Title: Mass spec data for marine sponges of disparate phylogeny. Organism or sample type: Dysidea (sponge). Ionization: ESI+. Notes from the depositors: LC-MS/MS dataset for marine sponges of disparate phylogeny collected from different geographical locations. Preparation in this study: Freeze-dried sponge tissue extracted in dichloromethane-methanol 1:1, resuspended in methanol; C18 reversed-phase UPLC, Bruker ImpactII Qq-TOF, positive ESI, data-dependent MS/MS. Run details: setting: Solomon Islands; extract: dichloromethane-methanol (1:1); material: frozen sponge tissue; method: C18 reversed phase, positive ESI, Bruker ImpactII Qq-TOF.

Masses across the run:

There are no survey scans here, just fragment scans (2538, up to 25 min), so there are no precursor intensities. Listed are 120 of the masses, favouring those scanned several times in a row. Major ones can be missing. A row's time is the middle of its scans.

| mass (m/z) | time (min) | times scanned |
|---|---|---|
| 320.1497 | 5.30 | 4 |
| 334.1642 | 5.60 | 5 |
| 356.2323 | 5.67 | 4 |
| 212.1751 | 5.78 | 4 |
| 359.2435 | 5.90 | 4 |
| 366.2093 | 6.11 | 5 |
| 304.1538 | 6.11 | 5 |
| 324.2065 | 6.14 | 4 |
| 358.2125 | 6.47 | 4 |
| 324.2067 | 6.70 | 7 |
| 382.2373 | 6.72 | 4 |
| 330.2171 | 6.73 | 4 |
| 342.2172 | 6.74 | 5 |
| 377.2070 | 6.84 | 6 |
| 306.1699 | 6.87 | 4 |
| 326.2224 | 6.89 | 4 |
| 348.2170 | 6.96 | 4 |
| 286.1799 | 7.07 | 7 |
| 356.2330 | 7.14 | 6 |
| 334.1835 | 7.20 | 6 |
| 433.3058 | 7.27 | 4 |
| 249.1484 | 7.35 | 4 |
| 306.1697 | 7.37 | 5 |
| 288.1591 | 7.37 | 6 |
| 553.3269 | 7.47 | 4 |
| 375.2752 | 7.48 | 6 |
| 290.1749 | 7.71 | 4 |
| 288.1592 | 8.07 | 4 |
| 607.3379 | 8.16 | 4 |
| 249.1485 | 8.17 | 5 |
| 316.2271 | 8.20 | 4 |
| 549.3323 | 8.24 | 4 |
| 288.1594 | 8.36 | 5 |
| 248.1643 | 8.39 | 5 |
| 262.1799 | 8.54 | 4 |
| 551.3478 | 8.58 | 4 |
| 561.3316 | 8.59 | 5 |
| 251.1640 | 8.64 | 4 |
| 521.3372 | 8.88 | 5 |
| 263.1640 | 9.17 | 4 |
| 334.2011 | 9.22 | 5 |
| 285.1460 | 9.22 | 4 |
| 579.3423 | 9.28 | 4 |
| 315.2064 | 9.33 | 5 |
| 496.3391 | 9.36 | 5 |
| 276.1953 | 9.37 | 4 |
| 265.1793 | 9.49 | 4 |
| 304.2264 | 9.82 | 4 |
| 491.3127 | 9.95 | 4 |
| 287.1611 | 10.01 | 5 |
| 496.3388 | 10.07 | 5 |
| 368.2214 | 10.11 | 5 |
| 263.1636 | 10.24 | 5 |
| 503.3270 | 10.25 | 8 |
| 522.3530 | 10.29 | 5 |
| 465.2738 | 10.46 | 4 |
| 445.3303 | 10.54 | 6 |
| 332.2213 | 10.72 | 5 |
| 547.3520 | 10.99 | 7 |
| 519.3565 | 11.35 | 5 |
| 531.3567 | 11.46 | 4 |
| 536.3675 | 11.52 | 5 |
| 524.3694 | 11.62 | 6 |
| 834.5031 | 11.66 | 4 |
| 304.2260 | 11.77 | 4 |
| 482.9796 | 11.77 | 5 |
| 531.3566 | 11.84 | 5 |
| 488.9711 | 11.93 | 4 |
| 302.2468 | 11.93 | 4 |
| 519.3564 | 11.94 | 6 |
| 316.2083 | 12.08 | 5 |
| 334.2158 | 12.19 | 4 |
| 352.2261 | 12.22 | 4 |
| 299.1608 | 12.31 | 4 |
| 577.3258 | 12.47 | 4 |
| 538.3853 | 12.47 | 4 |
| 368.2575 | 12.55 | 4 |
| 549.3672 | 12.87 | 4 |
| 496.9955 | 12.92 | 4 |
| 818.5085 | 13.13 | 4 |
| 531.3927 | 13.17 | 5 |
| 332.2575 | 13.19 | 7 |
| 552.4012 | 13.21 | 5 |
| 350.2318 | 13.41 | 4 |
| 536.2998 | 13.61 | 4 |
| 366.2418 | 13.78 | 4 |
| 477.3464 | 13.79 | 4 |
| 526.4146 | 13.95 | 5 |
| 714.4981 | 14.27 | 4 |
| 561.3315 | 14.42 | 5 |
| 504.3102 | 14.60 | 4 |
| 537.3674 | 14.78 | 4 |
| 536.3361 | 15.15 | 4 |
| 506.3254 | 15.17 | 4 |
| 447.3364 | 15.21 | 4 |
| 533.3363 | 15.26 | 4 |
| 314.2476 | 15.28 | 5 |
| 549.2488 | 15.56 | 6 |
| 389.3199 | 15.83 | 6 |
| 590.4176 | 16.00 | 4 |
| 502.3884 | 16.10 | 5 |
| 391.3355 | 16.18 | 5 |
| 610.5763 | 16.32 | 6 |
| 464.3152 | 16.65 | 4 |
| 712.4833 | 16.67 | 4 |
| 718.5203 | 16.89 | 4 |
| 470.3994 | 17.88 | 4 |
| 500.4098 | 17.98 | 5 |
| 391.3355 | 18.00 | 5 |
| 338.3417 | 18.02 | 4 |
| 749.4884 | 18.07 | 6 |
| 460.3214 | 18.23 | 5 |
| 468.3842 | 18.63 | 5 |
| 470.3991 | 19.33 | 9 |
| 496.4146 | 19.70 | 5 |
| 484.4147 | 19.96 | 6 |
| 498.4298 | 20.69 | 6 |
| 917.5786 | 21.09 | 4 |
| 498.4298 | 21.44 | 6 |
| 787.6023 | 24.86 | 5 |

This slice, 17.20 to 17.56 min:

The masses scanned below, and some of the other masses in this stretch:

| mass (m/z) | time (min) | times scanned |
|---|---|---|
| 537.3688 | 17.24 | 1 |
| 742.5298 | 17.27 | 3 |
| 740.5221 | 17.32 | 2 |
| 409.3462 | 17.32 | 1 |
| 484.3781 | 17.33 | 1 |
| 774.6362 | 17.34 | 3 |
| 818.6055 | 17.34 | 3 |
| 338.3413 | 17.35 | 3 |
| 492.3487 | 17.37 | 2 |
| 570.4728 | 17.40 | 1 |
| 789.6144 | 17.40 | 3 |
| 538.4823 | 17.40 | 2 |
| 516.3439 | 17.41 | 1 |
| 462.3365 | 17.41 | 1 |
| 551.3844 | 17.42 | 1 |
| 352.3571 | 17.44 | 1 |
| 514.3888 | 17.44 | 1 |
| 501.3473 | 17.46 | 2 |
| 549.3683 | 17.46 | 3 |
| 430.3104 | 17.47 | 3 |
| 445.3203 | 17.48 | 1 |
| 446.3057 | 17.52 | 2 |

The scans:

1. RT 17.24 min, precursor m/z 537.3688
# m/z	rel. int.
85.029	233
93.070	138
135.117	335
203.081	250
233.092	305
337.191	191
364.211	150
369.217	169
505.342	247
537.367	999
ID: Mass differences fit CH4O to 505.342. By mass alone: 93.070 C7H9+, 85.029 C4H5O2+.

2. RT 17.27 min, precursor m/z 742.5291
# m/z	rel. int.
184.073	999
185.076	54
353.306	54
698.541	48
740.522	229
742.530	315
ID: Tentative composition C41H75NO8P+.

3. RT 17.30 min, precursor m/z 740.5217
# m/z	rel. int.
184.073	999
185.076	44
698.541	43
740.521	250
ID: The ion is C41H75NO8P+. (p = 1.00). Class: Glycerophospholipids.
Peak assignments:
  184.073: C5H15NO4P+
  740.521: precursor

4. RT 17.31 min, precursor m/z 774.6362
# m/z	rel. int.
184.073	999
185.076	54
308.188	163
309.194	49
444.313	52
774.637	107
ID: [M+H]+ of PC O-36:1, C44H88NO7P (rule-based lipid annotation). Sum composition; the individual chains are not resolved.
Peak assignments:
  184.073: C5H15NO4P+
  774.637: precursor

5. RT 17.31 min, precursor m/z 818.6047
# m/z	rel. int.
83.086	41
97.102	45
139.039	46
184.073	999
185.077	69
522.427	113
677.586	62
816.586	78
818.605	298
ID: The ion is C48H85NO7P+. (p = 0.96). Class: Glycerophospholipids.
Peak assignments:
  83.086: C6H11+
  97.102: C7H13+
  139.039: C7H7O3+
  184.073: C5H15NO4P+
  677.586: C46H77O3+ loss of C2H8NO4P
  818.605: precursor

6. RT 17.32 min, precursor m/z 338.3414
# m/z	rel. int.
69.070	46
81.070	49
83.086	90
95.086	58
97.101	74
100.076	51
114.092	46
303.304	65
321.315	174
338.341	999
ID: Ion C22H44NO+, likely [M+H]+ of C22H43NO; structure open. (p = 0.98). Class: Fatty Acyls.
Peak assignments:
  69.070: C5H9+
  81.070: C6H9+
  83.086: C6H11+
  95.086: C7H11+
  97.101: C7H13+
  100.076: C5H10NO+
  114.092: C6H12NO+
  303.304: C22H39+ loss of H2O + NH3
  321.315: C22H41O+ loss of NH3
  338.341: precursor

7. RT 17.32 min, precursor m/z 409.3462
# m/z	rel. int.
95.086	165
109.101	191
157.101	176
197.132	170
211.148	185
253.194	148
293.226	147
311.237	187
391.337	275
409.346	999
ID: Tentative composition C29H45O+. (p = 0.81). Class: Steroids and steroid derivatives.
Peak assignments:
  95.086: C7H11+
  109.101: C8H13+
  157.101: C12H13+
  197.132: C15H17+
  211.148: C16H19+ loss of C13H26O
  253.194: C19H25+ loss of C10H20O
  293.226: C22H29+ loss of C7H16O
  311.237: C22H31O+ loss of C7H14
  391.337: C29H43+ loss of H2O
  409.346: precursor

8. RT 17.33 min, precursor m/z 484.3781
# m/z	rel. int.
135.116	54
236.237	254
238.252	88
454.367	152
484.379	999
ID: The ion is C31H50NO3+. (p = 0.97).
Peak assignments:
  236.237: C16H30N+
  238.252: C16H32N+
  454.367: C30H48NO2+ loss of CH2O
  484.379: precursor

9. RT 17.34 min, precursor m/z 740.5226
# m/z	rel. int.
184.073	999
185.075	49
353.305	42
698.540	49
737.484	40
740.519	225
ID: The ion is C41H75NO8P+. (p = 0.99). Class: Glycerophospholipids.
Peak assignments:
  184.073: C5H15NO4P+
  353.305: C22H41O3+
  740.519: precursor

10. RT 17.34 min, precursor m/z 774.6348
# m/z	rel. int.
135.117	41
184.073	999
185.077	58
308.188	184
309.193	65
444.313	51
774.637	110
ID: [M+H]+ of PC O-36:1, C44H88NO7P (rule-based lipid annotation). Sum composition; the individual chains are not resolved.
Peak assignments:
  184.073: C5H15NO4P+
  774.637: precursor

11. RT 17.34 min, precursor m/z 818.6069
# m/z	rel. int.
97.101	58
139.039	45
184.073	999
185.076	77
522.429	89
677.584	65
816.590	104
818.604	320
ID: The ion is C48H85NO7P+. (p = 0.96). Class: Glycerophospholipids.
Peak assignments:
  97.101: C7H13+
  139.039: C7H7O3+
  184.073: C5H15NO4P+
  818.604: precursor

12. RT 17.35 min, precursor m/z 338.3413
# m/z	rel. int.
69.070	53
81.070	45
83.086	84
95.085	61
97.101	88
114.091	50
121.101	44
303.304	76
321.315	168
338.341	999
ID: Ion C22H44NO+, likely [M+H]+ of C22H43NO; structure open. (p = 0.98). Class: Fatty Acyls.
Peak assignments:
  69.070: C5H9+
  81.070: C6H9+
  83.086: C6H11+
  95.085: C7H11+
  97.101: C7H13+
  114.091: C6H12NO+
  303.304: C22H39+ loss of H2O + NH3
  321.315: C22H41O+ loss of NH3
  338.341: precursor

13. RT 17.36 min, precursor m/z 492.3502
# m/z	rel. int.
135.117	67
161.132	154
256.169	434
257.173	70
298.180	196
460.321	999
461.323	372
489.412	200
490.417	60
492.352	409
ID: By mass alone: 161.132 C12H17+.

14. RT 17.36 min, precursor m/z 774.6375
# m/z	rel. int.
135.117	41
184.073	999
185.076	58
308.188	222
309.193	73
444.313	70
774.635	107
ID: Level 3: PC O-36:1 | C44H88NO7P | [M+H]+.
Peak assignments:
  184.073: C5H15NO4P+
  774.635: precursor

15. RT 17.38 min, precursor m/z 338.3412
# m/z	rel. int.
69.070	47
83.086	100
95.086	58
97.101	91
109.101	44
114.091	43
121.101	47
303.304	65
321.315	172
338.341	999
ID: Ion C22H44NO+, likely [M+H]+ of C22H43NO; structure open. (p = 0.98). Class: Fatty Acyls.
Peak assignments:
  69.070: C5H9+
  83.086: C6H11+
  95.086: C7H11+
  97.101: C7H13+
  109.101: C8H13+
  114.091: C6H12NO+
  303.304: C22H39+ loss of H2O + NH3
  321.315: C22H41O+ loss of NH3
  338.341: precursor

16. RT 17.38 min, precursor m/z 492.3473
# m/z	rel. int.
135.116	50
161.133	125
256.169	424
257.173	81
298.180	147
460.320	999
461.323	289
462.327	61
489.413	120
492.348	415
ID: Mass differences fit CH4O to 460.320. Ranked ion formulas (unconfirmed): C32H46NO3+, score 0.66. Under C32H46NO3+: assigned product ions: 460.320 C31H42NO2+, 298.180 C19H24NO2+, 256.169 C17H22NO+, 161.133 C12H17+.

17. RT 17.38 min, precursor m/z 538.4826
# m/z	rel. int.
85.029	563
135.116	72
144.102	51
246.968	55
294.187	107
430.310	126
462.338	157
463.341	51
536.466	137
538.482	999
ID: The ion is C33H64NO4+. (p = 0.92). Class: Fatty Acyls.
Peak assignments:
  85.029: C4H5O2+
  144.102: C7H14NO2+
  538.482: precursor

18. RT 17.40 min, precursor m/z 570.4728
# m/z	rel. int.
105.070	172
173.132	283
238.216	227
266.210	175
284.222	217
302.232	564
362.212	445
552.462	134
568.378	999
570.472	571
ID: Mass differences fit H2O to 552.462. By mass alone: 173.132 C13H17+, 105.070 C8H9+.

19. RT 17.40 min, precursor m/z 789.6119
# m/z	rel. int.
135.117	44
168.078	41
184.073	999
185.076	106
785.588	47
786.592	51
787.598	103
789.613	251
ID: Tentative composition C43H86N2O8P+. This ion alone may not settle the call. (p = 0.56).
Peak assignments:
  168.078: C5H15NO3P+
  184.073: C5H15NO4P+
  789.613: precursor

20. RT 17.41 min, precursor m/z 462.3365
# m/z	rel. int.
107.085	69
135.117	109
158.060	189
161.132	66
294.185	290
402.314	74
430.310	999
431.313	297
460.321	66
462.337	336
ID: Tentative composition C31H44NO2+. (p = 0.51).
Peak assignments:
  107.085: C8H11+
  158.060: C10H8NO+
  161.132: C12H17+
  294.185: C20H24NO+ loss of C11H20O
  402.314: C29H40N+ loss of C2H4O2
  430.310: C30H40NO+ loss of CH4O
  462.337: precursor

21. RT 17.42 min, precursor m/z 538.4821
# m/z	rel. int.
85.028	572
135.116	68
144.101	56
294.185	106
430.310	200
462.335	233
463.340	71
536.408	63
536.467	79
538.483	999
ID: The ion is C33H64NO4+.

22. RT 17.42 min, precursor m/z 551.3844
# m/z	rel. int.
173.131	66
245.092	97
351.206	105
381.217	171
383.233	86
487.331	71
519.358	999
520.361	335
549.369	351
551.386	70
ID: Mass differences fit CH4O to 519.358. By mass alone: 173.131 C13H17+.

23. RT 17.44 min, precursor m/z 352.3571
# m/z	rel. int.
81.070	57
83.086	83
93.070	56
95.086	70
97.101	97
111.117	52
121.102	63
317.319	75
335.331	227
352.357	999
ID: The ion is C23H46NO+. (p = 0.99).
Peak assignments:
  81.070: C6H9+
  83.086: C6H11+
  93.070: C7H9+
  95.086: C7H11+
  97.101: C7H13+
  111.117: C8H15+
  317.319: C23H41+ loss of H2O + NH3
  335.331: C23H43O+ loss of NH3
  352.357: precursor

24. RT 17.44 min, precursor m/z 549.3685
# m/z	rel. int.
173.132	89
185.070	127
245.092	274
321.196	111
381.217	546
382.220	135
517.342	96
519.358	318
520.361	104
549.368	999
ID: Mass differences fit CH2O to 519.358, CH4O to 517.342. By mass alone: 173.132 C13H17+. Ranked ion formulas (unconfirmed): C34H49N2O4+, score 0.15.

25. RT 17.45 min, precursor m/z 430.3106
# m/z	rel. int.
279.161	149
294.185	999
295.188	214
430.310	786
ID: Ranked ion formulas (unconfirmed): C30H40NO+, score 0.41.

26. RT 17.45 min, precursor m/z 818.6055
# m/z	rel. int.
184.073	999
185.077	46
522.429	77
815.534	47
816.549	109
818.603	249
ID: Level 3: PC O-40:7 | C48H84NO7P | [M+H]+.
Peak assignments:
  184.073: C5H15NO4P+
  818.603: precursor

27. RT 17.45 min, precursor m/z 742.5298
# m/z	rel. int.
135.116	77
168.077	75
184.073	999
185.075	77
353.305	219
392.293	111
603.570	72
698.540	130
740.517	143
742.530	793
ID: Mass differences fit CO2 to 698.540.

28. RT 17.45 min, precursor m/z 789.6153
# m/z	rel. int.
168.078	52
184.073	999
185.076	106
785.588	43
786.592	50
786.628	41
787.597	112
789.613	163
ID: A weak lead: PC 36:1, C44H86NO8P, [M+H]+. The selected precursor is its M+1 isotope peak. (p = 0.61)

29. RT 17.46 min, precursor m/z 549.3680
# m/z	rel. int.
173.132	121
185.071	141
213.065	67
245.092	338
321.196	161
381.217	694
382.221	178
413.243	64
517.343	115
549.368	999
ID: Mass differences fit CH4O to 517.343. By mass alone: 173.132 C13H17+. Ranked ion formulas (unconfirmed): C34H49N2O4+, score 0.29.

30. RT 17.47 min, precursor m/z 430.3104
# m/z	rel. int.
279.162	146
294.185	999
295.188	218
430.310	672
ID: Ranked ion formulas (unconfirmed): C30H40NO+, score 0.67. Top candidate: [M+H]+ of C30H39NO.

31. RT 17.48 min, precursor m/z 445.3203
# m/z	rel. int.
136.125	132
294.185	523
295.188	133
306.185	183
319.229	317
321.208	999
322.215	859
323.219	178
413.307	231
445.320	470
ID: Ranked ion formulas (unconfirmed): C30H41N2O+, score 0.74. Top candidate: [M+H]+ of C30H40N2O. Under C30H41N2O+: fragments: 322.215 C22H28NO+, 306.185 C21H24NO+, 294.185 C20H24NO+.

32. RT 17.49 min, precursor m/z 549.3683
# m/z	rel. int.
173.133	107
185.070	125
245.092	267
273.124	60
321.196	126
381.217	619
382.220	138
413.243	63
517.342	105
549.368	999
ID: Mass differences fit CH4O to 517.342. By mass alone: 173.133 C13H17+. Ranked ion formulas (unconfirmed): C34H49N2O4+, score 0.25.

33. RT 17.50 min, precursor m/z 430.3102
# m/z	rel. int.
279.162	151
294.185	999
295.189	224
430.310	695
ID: Ranked ion formulas (unconfirmed): C30H40NO+, score 0.88. Top candidate: [M+H]+ of C30H39NO.

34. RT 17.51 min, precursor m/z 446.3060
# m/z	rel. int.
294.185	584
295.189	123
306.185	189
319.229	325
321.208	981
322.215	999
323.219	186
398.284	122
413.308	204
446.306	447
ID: Ranked ion formulas (unconfirmed): C30H40NO2+, score 0.20.

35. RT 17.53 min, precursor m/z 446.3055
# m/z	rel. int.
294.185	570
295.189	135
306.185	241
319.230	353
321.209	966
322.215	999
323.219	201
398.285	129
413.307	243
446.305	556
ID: Ranked ion formulas (unconfirmed): C30H40NO2+, score 0.68. Top candidate: [M+H]+ of C30H39NO2. Under C30H40NO2+: peaks explained: 398.285 C29H36N+, 322.215 C22H28NO+, 306.185 C21H24NO+, 294.185 C20H24NO+.

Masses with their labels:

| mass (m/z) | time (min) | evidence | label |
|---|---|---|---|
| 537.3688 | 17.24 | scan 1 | no label |
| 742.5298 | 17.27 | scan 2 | perhaps an isotope peak of C41H75NO8P+ |
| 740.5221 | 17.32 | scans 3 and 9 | C41H75NO8P+ |
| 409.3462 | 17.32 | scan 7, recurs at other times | tentatively C29H45O+ (perhaps background, or a peak's tail) |
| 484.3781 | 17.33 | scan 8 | C31H50NO3+ |
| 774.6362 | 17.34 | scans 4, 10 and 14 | PC O-36:1, C44H88NO7P [M+H]+ |
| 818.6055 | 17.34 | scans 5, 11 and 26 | PC O-40:7, C48H84NO7P [M+H]+ |
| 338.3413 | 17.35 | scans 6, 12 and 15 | probably C22H43NO [M+H]+ |
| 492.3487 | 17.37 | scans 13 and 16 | no label |
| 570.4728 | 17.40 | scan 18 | no label |
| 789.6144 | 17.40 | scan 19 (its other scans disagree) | tentatively C43H86N2O8P+ |
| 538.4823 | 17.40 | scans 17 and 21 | C33H64NO4+ |
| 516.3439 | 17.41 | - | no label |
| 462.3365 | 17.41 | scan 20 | tentatively C31H44NO2+ |
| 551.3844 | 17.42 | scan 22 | no label |
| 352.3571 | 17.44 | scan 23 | C23H46NO+ |
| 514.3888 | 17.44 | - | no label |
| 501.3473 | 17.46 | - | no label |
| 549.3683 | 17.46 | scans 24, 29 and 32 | no label |
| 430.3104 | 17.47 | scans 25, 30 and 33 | no label |
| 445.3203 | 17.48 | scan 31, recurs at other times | no label (perhaps background, or a peak's tail) |
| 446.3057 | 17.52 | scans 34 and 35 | no label |